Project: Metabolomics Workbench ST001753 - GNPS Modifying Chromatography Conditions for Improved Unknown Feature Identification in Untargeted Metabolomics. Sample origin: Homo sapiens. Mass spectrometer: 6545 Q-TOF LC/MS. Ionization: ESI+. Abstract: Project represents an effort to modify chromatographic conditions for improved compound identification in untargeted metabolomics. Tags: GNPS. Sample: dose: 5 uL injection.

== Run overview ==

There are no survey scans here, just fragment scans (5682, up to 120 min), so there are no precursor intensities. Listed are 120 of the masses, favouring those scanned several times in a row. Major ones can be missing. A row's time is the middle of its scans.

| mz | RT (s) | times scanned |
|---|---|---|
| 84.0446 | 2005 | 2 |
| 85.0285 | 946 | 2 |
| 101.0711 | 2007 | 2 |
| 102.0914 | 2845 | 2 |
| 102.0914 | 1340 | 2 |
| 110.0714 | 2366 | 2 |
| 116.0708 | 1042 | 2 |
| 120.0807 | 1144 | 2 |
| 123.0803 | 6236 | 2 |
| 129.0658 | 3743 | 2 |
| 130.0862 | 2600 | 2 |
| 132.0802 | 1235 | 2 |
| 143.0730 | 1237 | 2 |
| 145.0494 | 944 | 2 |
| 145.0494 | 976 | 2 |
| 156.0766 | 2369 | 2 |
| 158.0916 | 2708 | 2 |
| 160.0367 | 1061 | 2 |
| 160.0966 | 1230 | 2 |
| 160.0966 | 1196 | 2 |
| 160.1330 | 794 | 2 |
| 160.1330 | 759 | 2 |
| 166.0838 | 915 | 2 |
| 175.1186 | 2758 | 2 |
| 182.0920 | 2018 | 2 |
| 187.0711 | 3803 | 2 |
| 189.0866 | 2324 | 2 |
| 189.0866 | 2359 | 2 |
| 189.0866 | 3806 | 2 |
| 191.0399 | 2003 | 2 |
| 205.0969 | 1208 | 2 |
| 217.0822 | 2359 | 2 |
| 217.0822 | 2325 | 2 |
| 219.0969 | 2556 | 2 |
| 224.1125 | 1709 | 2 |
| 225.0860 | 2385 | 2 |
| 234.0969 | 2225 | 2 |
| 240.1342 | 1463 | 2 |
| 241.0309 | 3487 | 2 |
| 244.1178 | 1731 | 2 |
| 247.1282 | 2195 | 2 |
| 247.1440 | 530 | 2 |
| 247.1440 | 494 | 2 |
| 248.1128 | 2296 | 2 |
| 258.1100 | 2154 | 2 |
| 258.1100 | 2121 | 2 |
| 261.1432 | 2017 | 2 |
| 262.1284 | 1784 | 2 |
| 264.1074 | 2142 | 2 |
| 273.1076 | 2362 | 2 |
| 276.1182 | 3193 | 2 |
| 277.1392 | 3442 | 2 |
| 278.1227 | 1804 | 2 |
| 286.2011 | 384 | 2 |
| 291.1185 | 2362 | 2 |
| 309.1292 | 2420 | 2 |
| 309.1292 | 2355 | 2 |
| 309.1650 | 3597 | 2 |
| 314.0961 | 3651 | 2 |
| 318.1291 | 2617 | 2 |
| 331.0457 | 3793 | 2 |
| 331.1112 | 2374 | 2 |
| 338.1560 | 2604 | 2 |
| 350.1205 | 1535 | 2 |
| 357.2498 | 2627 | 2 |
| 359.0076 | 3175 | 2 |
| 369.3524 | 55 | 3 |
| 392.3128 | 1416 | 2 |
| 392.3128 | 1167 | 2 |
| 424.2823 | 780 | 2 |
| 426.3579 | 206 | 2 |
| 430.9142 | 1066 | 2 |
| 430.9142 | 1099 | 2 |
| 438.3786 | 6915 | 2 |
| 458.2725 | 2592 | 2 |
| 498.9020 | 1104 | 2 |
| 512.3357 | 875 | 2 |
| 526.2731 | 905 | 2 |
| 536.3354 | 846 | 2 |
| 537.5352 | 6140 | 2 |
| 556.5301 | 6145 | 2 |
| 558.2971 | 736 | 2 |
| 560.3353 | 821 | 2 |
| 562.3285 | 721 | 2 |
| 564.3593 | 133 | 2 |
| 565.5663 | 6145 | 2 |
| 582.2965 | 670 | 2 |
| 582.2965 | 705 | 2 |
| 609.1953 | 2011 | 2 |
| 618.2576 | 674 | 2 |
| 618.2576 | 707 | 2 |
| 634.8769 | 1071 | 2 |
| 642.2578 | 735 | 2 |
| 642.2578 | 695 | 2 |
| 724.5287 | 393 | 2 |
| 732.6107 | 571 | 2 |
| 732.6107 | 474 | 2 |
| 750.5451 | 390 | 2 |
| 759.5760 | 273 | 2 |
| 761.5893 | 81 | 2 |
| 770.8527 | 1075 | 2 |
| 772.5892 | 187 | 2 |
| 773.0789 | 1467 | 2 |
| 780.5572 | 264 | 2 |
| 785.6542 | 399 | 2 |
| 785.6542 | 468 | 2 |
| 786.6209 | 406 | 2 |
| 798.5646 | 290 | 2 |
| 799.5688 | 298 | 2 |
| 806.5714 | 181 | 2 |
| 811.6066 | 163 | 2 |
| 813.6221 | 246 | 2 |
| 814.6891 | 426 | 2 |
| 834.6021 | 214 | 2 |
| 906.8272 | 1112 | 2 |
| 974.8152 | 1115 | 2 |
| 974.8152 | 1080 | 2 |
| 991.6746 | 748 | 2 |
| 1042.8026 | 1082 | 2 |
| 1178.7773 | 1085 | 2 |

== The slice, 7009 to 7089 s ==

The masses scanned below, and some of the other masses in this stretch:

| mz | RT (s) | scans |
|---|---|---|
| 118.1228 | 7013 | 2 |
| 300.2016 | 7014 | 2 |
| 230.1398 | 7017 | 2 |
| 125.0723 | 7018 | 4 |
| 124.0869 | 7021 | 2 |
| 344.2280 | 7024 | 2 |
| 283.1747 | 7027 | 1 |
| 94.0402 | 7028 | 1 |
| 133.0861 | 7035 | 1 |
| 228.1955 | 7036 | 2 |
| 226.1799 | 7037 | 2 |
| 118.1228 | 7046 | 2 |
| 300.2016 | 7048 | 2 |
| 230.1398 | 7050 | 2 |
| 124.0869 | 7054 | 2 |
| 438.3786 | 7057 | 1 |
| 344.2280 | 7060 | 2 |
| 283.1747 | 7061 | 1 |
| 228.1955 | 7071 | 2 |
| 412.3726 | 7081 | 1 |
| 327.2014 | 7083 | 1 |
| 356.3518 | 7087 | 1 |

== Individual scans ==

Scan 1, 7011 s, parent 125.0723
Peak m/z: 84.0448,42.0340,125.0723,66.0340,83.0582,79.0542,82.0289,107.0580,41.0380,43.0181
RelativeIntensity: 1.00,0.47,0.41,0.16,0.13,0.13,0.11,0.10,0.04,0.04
Composition C6H9N2O+; not identified further.
Peak formulas, by exact mass: m/z 41.0380 C3H5+ loss of C3H4N2O; m/z 42.0340 C2H4N+ loss of C4H5NO; m/z 66.0340 C4H4N+ loss of C2H5NO; m/z 82.0289 C4H4NO+ loss of C2H5N; m/z 84.0448 C4H6NO+ loss of C2H3N

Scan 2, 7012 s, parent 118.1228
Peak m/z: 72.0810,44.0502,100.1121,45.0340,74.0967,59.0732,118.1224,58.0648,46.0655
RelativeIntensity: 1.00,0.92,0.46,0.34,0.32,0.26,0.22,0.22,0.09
[M+H]+ of N,N-Diethylethanolamine (C6H15NO); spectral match. CCN(CC)CCO. Compound class: Organic nitrogen compounds / Organonitrogen compounds.
Peak formulas, by exact mass: m/z 44.0502 C2H6N+ loss of C4H10O; m/z 45.0340 C2H5O+ loss of C4H11N; m/z 46.0655 C2H8N+ loss of C4H8O; m/z 58.0648 C3H8N+ loss of C3H8O; m/z 72.0810 C4H10N+ loss of C2H6O; m/z 74.0967 C4H12N+ loss of C2H4O; m/z 100.1121 C6H14N+ loss of H2O; m/z 118.1224 C6H16NO+ (precursor)

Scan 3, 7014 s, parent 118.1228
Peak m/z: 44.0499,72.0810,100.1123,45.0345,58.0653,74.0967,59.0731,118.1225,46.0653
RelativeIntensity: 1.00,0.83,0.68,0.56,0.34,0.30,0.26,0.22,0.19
[M+H]+ of N,N-Diethylethanolamine (C6H15NO); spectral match. CCN(CC)CCO.
Peak formulas, by exact mass: m/z 44.0499 C2H6N+ loss of C4H10O; m/z 45.0345 C2H5O+ loss of C4H11N; m/z 46.0653 C2H8N+ loss of C4H8O; m/z 58.0653 C3H8N+ loss of C3H8O; m/z 72.0810 C4H10N+ loss of C2H6O; m/z 74.0967 C4H12N+ loss of C2H4O; m/z 100.1123 C6H14N+ loss of H2O; m/z 118.1225 C6H16NO+ (precursor)

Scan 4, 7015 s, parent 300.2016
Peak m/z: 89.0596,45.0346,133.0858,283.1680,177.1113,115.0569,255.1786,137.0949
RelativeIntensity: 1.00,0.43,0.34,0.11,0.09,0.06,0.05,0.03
[M+NH4]+ of C12H26O7: Hexaethylene glycol, OCCOCCOCCOCCOCCOCCO.
Chance of each structure for C12H26O7 [M+NH4]+: Hexaethylene glycol, OCCOCCOCCOCCOCCOCCO, p=0.90; other, p=0.10
Peak formulas, by exact mass: m/z 89.0596 C4H9O2+ (piece *CCOCCO); m/z 133.0858 C6H13O3+ (piece *CCOCCOCCO)

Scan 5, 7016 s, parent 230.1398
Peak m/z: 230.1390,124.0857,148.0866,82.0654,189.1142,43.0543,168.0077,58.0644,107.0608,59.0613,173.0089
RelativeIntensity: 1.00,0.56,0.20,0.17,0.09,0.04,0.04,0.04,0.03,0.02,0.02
Composition C12H16N5+; not identified further. Class: Diazines.
Peak formulas, by exact mass: m/z 43.0543 C3H7+; m/z 58.0644 C3H8N+; m/z 59.0613 C2H7N2+; m/z 82.0654 C5H8N+; m/z 107.0608 C6H7N2+; m/z 124.0857 C6H10N3+; m/z 148.0866 C8H10N3+ loss of C4H6N2; m/z 189.1142 C10H13N4+ loss of C2H3N; m/z 230.1390 C12H16N5+ (precursor)

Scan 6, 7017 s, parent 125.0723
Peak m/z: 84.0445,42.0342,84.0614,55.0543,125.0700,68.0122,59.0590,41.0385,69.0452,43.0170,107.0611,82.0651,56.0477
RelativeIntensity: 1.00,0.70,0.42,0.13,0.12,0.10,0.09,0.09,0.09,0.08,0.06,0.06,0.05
Composition C6H9N2O+; not identified further.
Peak formulas, by exact mass: m/z 41.0385 C3H5+ loss of C3H4N2O; m/z 42.0342 C2H4N+ loss of C4H5NO; m/z 43.0170 C2H3O+ loss of C4H6N2; m/z 55.0543 C4H7+ loss of C2H2N2O; m/z 68.0122 C3H2NO+ loss of C3H7N; m/z 69.0452 C3H5N2+ loss of C3H4O; m/z 82.0651 C5H8N+ loss of HNCO; m/z 84.0445 C4H6NO+ loss of C2H3N; m/z 107.0611 C6H7N2+ loss of H2O; m/z 125.0700 C6H9N2O+ (precursor)

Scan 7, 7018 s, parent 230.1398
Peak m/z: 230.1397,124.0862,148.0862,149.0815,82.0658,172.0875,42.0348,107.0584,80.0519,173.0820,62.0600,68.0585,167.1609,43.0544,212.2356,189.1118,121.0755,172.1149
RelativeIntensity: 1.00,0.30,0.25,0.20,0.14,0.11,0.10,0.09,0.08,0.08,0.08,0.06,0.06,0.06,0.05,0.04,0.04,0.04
Composition C12H16N5+; not identified further.
Peak formulas, by exact mass: m/z 42.0348 C2H4N+; m/z 43.0544 C3H7+; m/z 82.0658 C5H8N+; m/z 121.0755 C7H9N2+; m/z 124.0862 C6H10N3+; m/z 148.0862 C8H10N3+ loss of C4H6N2; m/z 149.0815 C7H9N4+ loss of C5H7N; m/z 172.0875 C10H10N3+ loss of C2H6N2; m/z 173.0820 C9H9N4+ loss of C3H7N; m/z 230.1397 C12H16N5+ (precursor)

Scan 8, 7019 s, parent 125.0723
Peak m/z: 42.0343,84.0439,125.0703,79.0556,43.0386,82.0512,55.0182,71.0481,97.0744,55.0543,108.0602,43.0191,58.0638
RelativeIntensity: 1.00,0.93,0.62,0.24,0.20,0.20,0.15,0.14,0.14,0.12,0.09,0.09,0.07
Composition C6H9N2O+; not identified further.
Peak formulas, by exact mass: m/z 42.0343 C2H4N+ loss of C4H5NO; m/z 55.0182 C3H3O+ loss of C3H6N2; m/z 55.0543 C4H7+ loss of C2H2N2O; m/z 71.0481 C4H7O+ loss of C2H2N2; m/z 84.0439 C4H6NO+ loss of C2H3N; m/z 125.0703 C6H9N2O+ (precursor)

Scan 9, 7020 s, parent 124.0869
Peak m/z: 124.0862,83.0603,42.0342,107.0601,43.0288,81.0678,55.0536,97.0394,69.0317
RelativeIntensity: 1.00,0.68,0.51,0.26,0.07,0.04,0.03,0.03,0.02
Composition C6H10N3+; not identified further. May be an in-source fragment.
Peak formulas, by exact mass: m/z 42.0342 C2H4N+ loss of C4H6N2; m/z 55.0536 C4H7+ loss of C2H3N3; m/z 83.0603 C4H7N2+ loss of C2H3N; m/z 107.0601 C6H7N2+ loss of NH3; m/z 124.0862 C6H10N3+ (precursor)

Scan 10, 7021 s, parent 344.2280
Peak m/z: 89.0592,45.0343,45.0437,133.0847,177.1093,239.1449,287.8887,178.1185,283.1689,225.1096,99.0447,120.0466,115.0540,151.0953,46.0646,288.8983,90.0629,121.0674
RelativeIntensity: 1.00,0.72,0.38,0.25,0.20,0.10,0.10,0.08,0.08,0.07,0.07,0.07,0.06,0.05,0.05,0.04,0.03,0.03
[M+NH4]+ of C14H30O8: heptaethylene glycol, OCCOCCOCCOCCOCCOCCOCCO.
Chance of each structure for C14H30O8 [M+NH4]+: heptaethylene glycol, OCCOCCOCCOCCOCCOCCOCCO, p=0.94; other, p=0.06
Peak formulas, by exact mass: m/z 45.0343 C2H5O+; m/z 89.0592 C4H9O2+ (piece *CCOCCO); m/z 99.0447 C5H7O2+; m/z 115.0540 C9H7+; m/z 133.0847 C6H13O3+ (piece *CCOCCOCCO); m/z 151.0953 C6H15O4+ (piece *OCCOCCOCCO)

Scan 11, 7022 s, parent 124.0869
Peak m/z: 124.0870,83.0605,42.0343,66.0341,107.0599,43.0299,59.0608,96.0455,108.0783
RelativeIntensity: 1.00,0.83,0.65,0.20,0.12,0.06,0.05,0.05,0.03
Composition C6H10N3+; not identified further.
Peak formulas, by exact mass: m/z 42.0343 C2H4N+ loss of C4H6N2; m/z 59.0608 C2H7N2+ loss of C4H3N; m/z 66.0341 C4H4N+ loss of C2H6N2; m/z 83.0605 C4H7N2+ loss of C2H3N; m/z 107.0599 C6H7N2+ loss of NH3; m/z 124.0870 C6H10N3+ (precursor)

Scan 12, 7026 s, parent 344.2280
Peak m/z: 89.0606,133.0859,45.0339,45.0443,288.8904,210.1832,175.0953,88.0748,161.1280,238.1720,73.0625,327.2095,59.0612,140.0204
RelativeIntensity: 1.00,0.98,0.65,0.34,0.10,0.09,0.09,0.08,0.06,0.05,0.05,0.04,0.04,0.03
[M+NH4]+ of C14H30O8: heptaethylene glycol, OCCOCCOCCOCCOCCOCCOCCO. Class: Organooxygen compounds.
Chance of each structure for C14H30O8 [M+NH4]+: heptaethylene glycol, OCCOCCOCCOCCOCCOCCOCCO, p=0.96; other, p=0.04
Peak formulas, by exact mass: m/z 45.0339 C2H5O+; m/z 89.0606 C4H9O2+ (piece *CCOCCO); m/z 133.0859 C6H13O3+ (piece *CCOCCOCCO); m/z 175.0953 C8H15O4+

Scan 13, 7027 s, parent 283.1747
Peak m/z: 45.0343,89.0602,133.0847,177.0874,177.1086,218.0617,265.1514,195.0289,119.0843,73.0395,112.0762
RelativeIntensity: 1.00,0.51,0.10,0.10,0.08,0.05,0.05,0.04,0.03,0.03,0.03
Hexaethylene glycol, OCCOCCOCCOCCOCCOCCO or a close isomer (C12H26O7, [M+H]+). Class: Organooxygen compounds.
Chance of each structure for C12H26O7 [M+H]+: Hexaethylene glycol, OCCOCCOCCOCCOCCOCCO, p=0.47; other, p=0.53
Peak formulas, by exact mass: m/z 45.0343 C2H5O+; m/z 89.0602 C4H9O2+; m/z 133.0847 C6H13O3+

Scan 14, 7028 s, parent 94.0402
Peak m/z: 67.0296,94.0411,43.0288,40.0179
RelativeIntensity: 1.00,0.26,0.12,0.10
C4H4N3+; most likely C4H3N3 as [M+H]+. No structure assigned.
Chance of each structure for C4H3N3 [M+H]+: 1H-imidazole-5-carbonitrile, N#Cc1cnc[nH]1, p=0.08; 2-(aminomethylidene)propanedinitrile, N#CC(C#N)=CN, p=0.07; other, p=0.85
Peak formulas, by exact mass: m/z 40.0179 C2H2N+ loss of C2H2N2; m/z 67.0296 C3H3N2+ loss of HCN

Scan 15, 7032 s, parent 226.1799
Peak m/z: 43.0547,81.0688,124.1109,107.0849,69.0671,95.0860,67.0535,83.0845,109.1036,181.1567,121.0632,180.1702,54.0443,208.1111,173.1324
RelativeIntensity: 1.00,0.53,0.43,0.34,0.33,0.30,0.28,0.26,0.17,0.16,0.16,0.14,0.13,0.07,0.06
C13H24NO2+; most likely C13H23NO2 as [M+H]+. No structure assigned.
Chance of each structure for C13H23NO2 [M+H]+: 12-cyanododecanoic acid, N#CCCCCCCCCCCCC(=O)O, p=0.13; 2-cyanododecanoic acid, CCCCCCCCCCC(C#N)C(=O)O, p=0.03; other, p=0.84
Peak formulas, by exact mass: m/z 43.0547 C3H7+; m/z 67.0535 C5H7+; m/z 81.0688 C6H9+; m/z 83.0845 C6H11+; m/z 95.0860 C7H11+; m/z 107.0849 C8H11+; m/z 124.1109 C8H14N+; m/z 173.1324 C13H17+ loss of 2 H2O + NH3

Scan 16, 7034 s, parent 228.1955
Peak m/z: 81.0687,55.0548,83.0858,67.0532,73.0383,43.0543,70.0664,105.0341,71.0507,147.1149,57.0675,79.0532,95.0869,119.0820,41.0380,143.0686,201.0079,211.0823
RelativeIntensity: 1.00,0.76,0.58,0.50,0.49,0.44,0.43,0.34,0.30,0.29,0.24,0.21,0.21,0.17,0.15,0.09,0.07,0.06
Composition C13H26NO2+; not identified further.
Peak formulas, by exact mass: m/z 41.0380 C3H5+; m/z 43.0543 C3H7+; m/z 55.0548 C4H7+; m/z 67.0532 C5H7+; m/z 79.0532 C6H7+; m/z 81.0687 C6H9+; m/z 83.0858 C6H11+

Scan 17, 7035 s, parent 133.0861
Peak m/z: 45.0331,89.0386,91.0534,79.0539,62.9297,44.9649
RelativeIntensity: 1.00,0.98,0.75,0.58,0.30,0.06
C6H13O3+; most likely C6H12O3 as [M+H]+. No structure assigned.

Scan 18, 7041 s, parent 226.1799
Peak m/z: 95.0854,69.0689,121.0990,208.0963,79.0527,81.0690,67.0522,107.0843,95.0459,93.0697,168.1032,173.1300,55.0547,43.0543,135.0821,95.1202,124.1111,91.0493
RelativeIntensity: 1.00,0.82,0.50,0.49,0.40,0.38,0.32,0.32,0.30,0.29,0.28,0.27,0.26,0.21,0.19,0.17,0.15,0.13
Composition C13H24NO2+; not identified further.
Peak formulas, by exact mass: m/z 43.0543 C3H7+; m/z 55.0547 C4H7+; m/z 69.0689 C5H9+; m/z 81.0690 C6H9+; m/z 93.0697 C7H9+; m/z 95.0854 C7H11+; m/z 107.0843 C8H11+; m/z 124.1111 C8H14N+

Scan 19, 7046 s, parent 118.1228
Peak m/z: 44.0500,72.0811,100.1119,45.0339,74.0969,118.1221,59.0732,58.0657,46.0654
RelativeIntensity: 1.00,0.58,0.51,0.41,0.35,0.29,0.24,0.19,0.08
[M+H]+, C6H15NO, CCN(CC)CCO, N,N-Diethylethanolamine [level 2]. (Organonitrogen compounds).
Peak formulas, by exact mass: m/z 44.0500 C2H6N+ loss of C4H10O; m/z 45.0339 C2H5O+ loss of C4H11N; m/z 46.0654 C2H8N+ loss of C4H8O; m/z 58.0657 C3H8N+ loss of C3H8O; m/z 72.0811 C4H10N+ loss of C2H6O; m/z 74.0969 C4H12N+ loss of C2H4O; m/z 100.1119 C6H14N+ loss of H2O; m/z 118.1221 C6H16NO+ (precursor)

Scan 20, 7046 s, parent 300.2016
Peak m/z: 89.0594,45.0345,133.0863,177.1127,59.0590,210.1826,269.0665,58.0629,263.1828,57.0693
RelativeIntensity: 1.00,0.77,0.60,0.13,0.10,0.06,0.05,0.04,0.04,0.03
[M+NH4]+ of C12H26O7: Hexaethylene glycol, OCCOCCOCCOCCOCCOCCO.
Chance of each structure for C12H26O7 [M+NH4]+: Hexaethylene glycol, OCCOCCOCCOCCOCCOCCO, p=0.90; other, p=0.10
Peak formulas, by exact mass: m/z 89.0594 C4H9O2+ (piece *CCOCCO); m/z 133.0863 C6H13O3+ (piece *CCOCCOCCO)

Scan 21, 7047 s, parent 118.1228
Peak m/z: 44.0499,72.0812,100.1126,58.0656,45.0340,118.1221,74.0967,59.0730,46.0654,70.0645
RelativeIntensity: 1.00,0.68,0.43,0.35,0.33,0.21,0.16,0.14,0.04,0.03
N,N-Diethylethanolamine, C6H15NO, [M+H]+, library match (level 2). SMILES C(C)N(CC)CCO. Class: Organonitrogen compounds.
Peak formulas, by exact mass: m/z 44.0499 C2H6N+ loss of C4H10O; m/z 45.0340 C2H5O+ loss of C4H11N; m/z 46.0654 C2H8N+ loss of C4H8O; m/z 58.0656 C3H8N+ loss of C3H8O; m/z 70.0645 C4H8N+; m/z 72.0812 C4H10N+ loss of C2H6O; m/z 74.0967 C4H12N+ loss of C2H4O; m/z 100.1126 C6H14N+ loss of H2O; m/z 118.1221 C6H16NO+ (precursor)

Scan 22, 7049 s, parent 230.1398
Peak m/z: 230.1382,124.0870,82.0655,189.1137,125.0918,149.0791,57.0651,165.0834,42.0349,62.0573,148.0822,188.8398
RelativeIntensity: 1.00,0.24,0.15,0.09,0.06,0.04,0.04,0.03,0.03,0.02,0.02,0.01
Composition C12H16N5+; not identified further. Class: Diazines.
Peak formulas, by exact mass: m/z 42.0349 C2H4N+; m/z 82.0655 C5H8N+; m/z 124.0870 C6H10N3+; m/z 189.1137 C10H13N4+ loss of C2H3N; m/z 230.1382 C12H16N5+ (precursor)

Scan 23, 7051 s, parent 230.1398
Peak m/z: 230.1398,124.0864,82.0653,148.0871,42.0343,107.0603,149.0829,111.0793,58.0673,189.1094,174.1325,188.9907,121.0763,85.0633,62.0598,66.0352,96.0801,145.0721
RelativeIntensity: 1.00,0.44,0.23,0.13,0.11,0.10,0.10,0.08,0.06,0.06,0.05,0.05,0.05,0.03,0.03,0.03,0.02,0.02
Composition C12H16N5+; not identified further. Class: Diazines.
Peak formulas, by exact mass: m/z 42.0343 C2H4N+; m/z 82.0653 C5H8N+; m/z 96.0801 C6H10N+; m/z 107.0603 C6H7N2+; m/z 121.0763 C7H9N2+; m/z 124.0864 C6H10N3+; m/z 148.0871 C8H10N3+ loss of C4H6N2; m/z 149.0829 C7H9N4+ loss of C5H7N; m/z 230.1398 C12H16N5+ (precursor)

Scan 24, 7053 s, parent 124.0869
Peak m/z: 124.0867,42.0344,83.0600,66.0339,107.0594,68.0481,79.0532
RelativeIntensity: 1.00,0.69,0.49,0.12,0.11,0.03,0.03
Composition C6H10N3+; not identified further. May be an in-source fragment.
Peak formulas, by exact mass: m/z 42.0344 C2H4N+ loss of C4H6N2; m/z 66.0339 C4H4N+ loss of C2H6N2; m/z 83.0600 C4H7N2+ loss of C2H3N; m/z 107.0594 C6H7N2+ loss of NH3; m/z 124.0867 C6H10N3+ (precursor)

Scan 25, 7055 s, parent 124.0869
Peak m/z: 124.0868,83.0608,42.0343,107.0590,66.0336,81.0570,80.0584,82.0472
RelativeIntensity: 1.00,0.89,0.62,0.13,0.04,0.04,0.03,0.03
Composition C6H10N3+; not identified further.
Peak formulas, by exact mass: m/z 42.0343 C2H4N+ loss of C4H6N2; m/z 83.0608 C4H7N2+ loss of C2H3N; m/z 124.0868 C6H10N3+ (precursor)

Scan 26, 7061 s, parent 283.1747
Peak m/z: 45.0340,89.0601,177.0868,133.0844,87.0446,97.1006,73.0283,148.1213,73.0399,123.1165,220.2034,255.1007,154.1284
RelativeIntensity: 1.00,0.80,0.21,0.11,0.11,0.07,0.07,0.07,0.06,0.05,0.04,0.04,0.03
Hexaethylene glycol, OCCOCCOCCOCCOCCOCCO or a close isomer (C12H26O7, [M+H]+). Class: Organooxygen compounds.
Chance of each structure for C12H26O7 [M+H]+: Hexaethylene glycol, OCCOCCOCCOCCOCCOCCO, p=0.47; other, p=0.53
Peak formulas, by exact mass: m/z 45.0340 C2H5O+; m/z 73.0283 C3H5O2+; m/z 87.0446 C4H7O2+; m/z 89.0601 C4H9O2+; m/z 97.1006 C7H13+; m/z 123.1165 C9H15+

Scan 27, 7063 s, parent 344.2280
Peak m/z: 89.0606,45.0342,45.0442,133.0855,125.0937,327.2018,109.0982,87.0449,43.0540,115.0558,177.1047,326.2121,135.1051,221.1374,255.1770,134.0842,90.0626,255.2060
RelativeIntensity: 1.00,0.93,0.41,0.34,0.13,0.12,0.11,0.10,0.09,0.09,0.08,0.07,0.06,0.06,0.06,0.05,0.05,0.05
[M+NH4]+ of C14H30O8: heptaethylene glycol, OCCOCCOCCOCCOCCOCCOCCO. Class: Organooxygen compounds.
Chance of each structure for C14H30O8 [M+NH4]+: heptaethylene glycol, OCCOCCOCCOCCOCCOCCOCCO, p=0.93; other, p=0.07
Peak formulas, by exact mass: m/z 43.0540 C3H7+; m/z 45.0342 C2H5O+; m/z 87.0449 C4H7O2+; m/z 89.0606 C4H9O2+ (piece *CCOCCO); m/z 133.0855 C6H13O3+ (piece *CCOCCOCCO); m/z 327.2018 C14H31O8+ loss of NH3

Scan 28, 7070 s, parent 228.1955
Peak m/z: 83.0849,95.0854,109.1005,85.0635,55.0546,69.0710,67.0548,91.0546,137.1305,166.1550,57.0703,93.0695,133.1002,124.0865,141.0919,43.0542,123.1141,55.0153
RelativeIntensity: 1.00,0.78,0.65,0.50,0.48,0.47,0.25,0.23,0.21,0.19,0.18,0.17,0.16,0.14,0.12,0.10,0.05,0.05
Composition C13H26NO2+; not identified further.
Peak formulas, by exact mass: m/z 43.0542 C3H7+; m/z 55.0546 C4H7+; m/z 57.0703 C4H9+; m/z 67.0548 C5H7+; m/z 83.0849 C6H11+; m/z 91.0546 C7H7+; m/z 93.0695 C7H9+; m/z 95.0854 C7H11+; m/z 109.1005 C8H13+; m/z 133.1002 C10H13+; m/z 141.0919 C8H13O2+ loss of C5H13N

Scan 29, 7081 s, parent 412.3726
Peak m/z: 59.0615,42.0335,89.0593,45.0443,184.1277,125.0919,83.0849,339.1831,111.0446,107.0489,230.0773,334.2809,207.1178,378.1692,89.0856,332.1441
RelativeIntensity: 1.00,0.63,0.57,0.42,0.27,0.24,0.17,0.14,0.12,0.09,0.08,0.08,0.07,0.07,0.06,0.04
Fragments with one fitting formula: 111.0446 C6H7O2+, 89.0593 C4H9O2+, 83.0849 C6H11+, 42.0335 C2H4N+. No formula scored well. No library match.

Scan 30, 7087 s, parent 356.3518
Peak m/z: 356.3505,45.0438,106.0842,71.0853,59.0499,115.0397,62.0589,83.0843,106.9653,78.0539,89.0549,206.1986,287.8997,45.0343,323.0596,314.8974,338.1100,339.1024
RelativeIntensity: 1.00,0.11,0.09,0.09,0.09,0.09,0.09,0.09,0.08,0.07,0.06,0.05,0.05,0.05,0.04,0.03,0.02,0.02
Level 3: NAE 20:0 | C22H45NO2 | [M+H]+.
Peak formulas, by exact mass: m/z 45.0343 C2H5O+; m/z 59.0499 C3H7O+; m/z 62.0589 C2H8NO+; m/z 71.0853 C5H11+; m/z 78.0539 C2H8NO2+; m/z 356.3505 C22H46NO2+ (precursor)

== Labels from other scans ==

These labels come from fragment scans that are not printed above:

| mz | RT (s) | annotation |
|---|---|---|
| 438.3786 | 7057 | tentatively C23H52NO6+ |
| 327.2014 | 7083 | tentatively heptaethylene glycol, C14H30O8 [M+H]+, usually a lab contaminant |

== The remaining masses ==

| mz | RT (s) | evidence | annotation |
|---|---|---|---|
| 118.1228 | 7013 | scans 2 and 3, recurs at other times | putatively N,N-Diethylethanolamine, C6H15NO [M+H]+, usually a lab contaminant (perhaps background, or a peak's tail) |
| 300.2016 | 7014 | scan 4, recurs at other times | Hexaethylene glycol, C12H26O7 [M+NH4]+, usually a lab contaminant (perhaps background, or a peak's tail) |
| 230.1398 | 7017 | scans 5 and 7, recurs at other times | C12H16N5+ (perhaps background, or a peak's tail) |
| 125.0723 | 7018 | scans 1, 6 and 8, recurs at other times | C6H9N2O+ (perhaps background, or a peak's tail) |
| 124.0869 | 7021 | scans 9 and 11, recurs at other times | C6H10N3+ (perhaps background, or a peak's tail) |
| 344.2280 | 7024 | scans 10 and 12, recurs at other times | heptaethylene glycol, C14H30O8 [M+NH4]+, usually a lab contaminant (perhaps background, or a peak's tail) |
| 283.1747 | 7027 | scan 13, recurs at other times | Hexaethylene glycol or an isomer, C12H26O7 [M+H]+, usually a lab contaminant (perhaps background, or a peak's tail) |
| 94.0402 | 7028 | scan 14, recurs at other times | probably C4H3N3 [M+H]+ (perhaps background, or a peak's tail) |
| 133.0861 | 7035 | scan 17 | probably C6H12O3 [M+H]+ |
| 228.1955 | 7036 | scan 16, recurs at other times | C13H26NO2+ (perhaps background, or a peak's tail) |
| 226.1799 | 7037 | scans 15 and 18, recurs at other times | probably C13H23NO2 [M+H]+ (perhaps background, or a peak's tail) |
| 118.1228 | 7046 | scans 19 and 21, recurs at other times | putatively N,N-Diethylethanolamine, C6H15NO [M+H]+, usually a lab contaminant (perhaps background, or a peak's tail) |
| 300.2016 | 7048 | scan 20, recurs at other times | Hexaethylene glycol, C12H26O7 [M+NH4]+, usually a lab contaminant (perhaps background, or a peak's tail) |
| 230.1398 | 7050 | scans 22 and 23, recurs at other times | C12H16N5+ (perhaps background, or a peak's tail) |
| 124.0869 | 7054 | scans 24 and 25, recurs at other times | C6H10N3+ (perhaps background, or a peak's tail) |
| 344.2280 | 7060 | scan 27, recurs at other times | heptaethylene glycol, C14H30O8 [M+NH4]+, usually a lab contaminant (perhaps background, or a peak's tail) |
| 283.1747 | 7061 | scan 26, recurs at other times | Hexaethylene glycol or an isomer, C12H26O7 [M+H]+, usually a lab contaminant (perhaps background, or a peak's tail) |
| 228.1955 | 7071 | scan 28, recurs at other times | C13H26NO2+ (perhaps background, or a peak's tail) |
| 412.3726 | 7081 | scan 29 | not assigned |
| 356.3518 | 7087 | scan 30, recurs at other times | NAE 20:0, C22H45NO2 [M+H]+ (perhaps background, or a peak's tail) |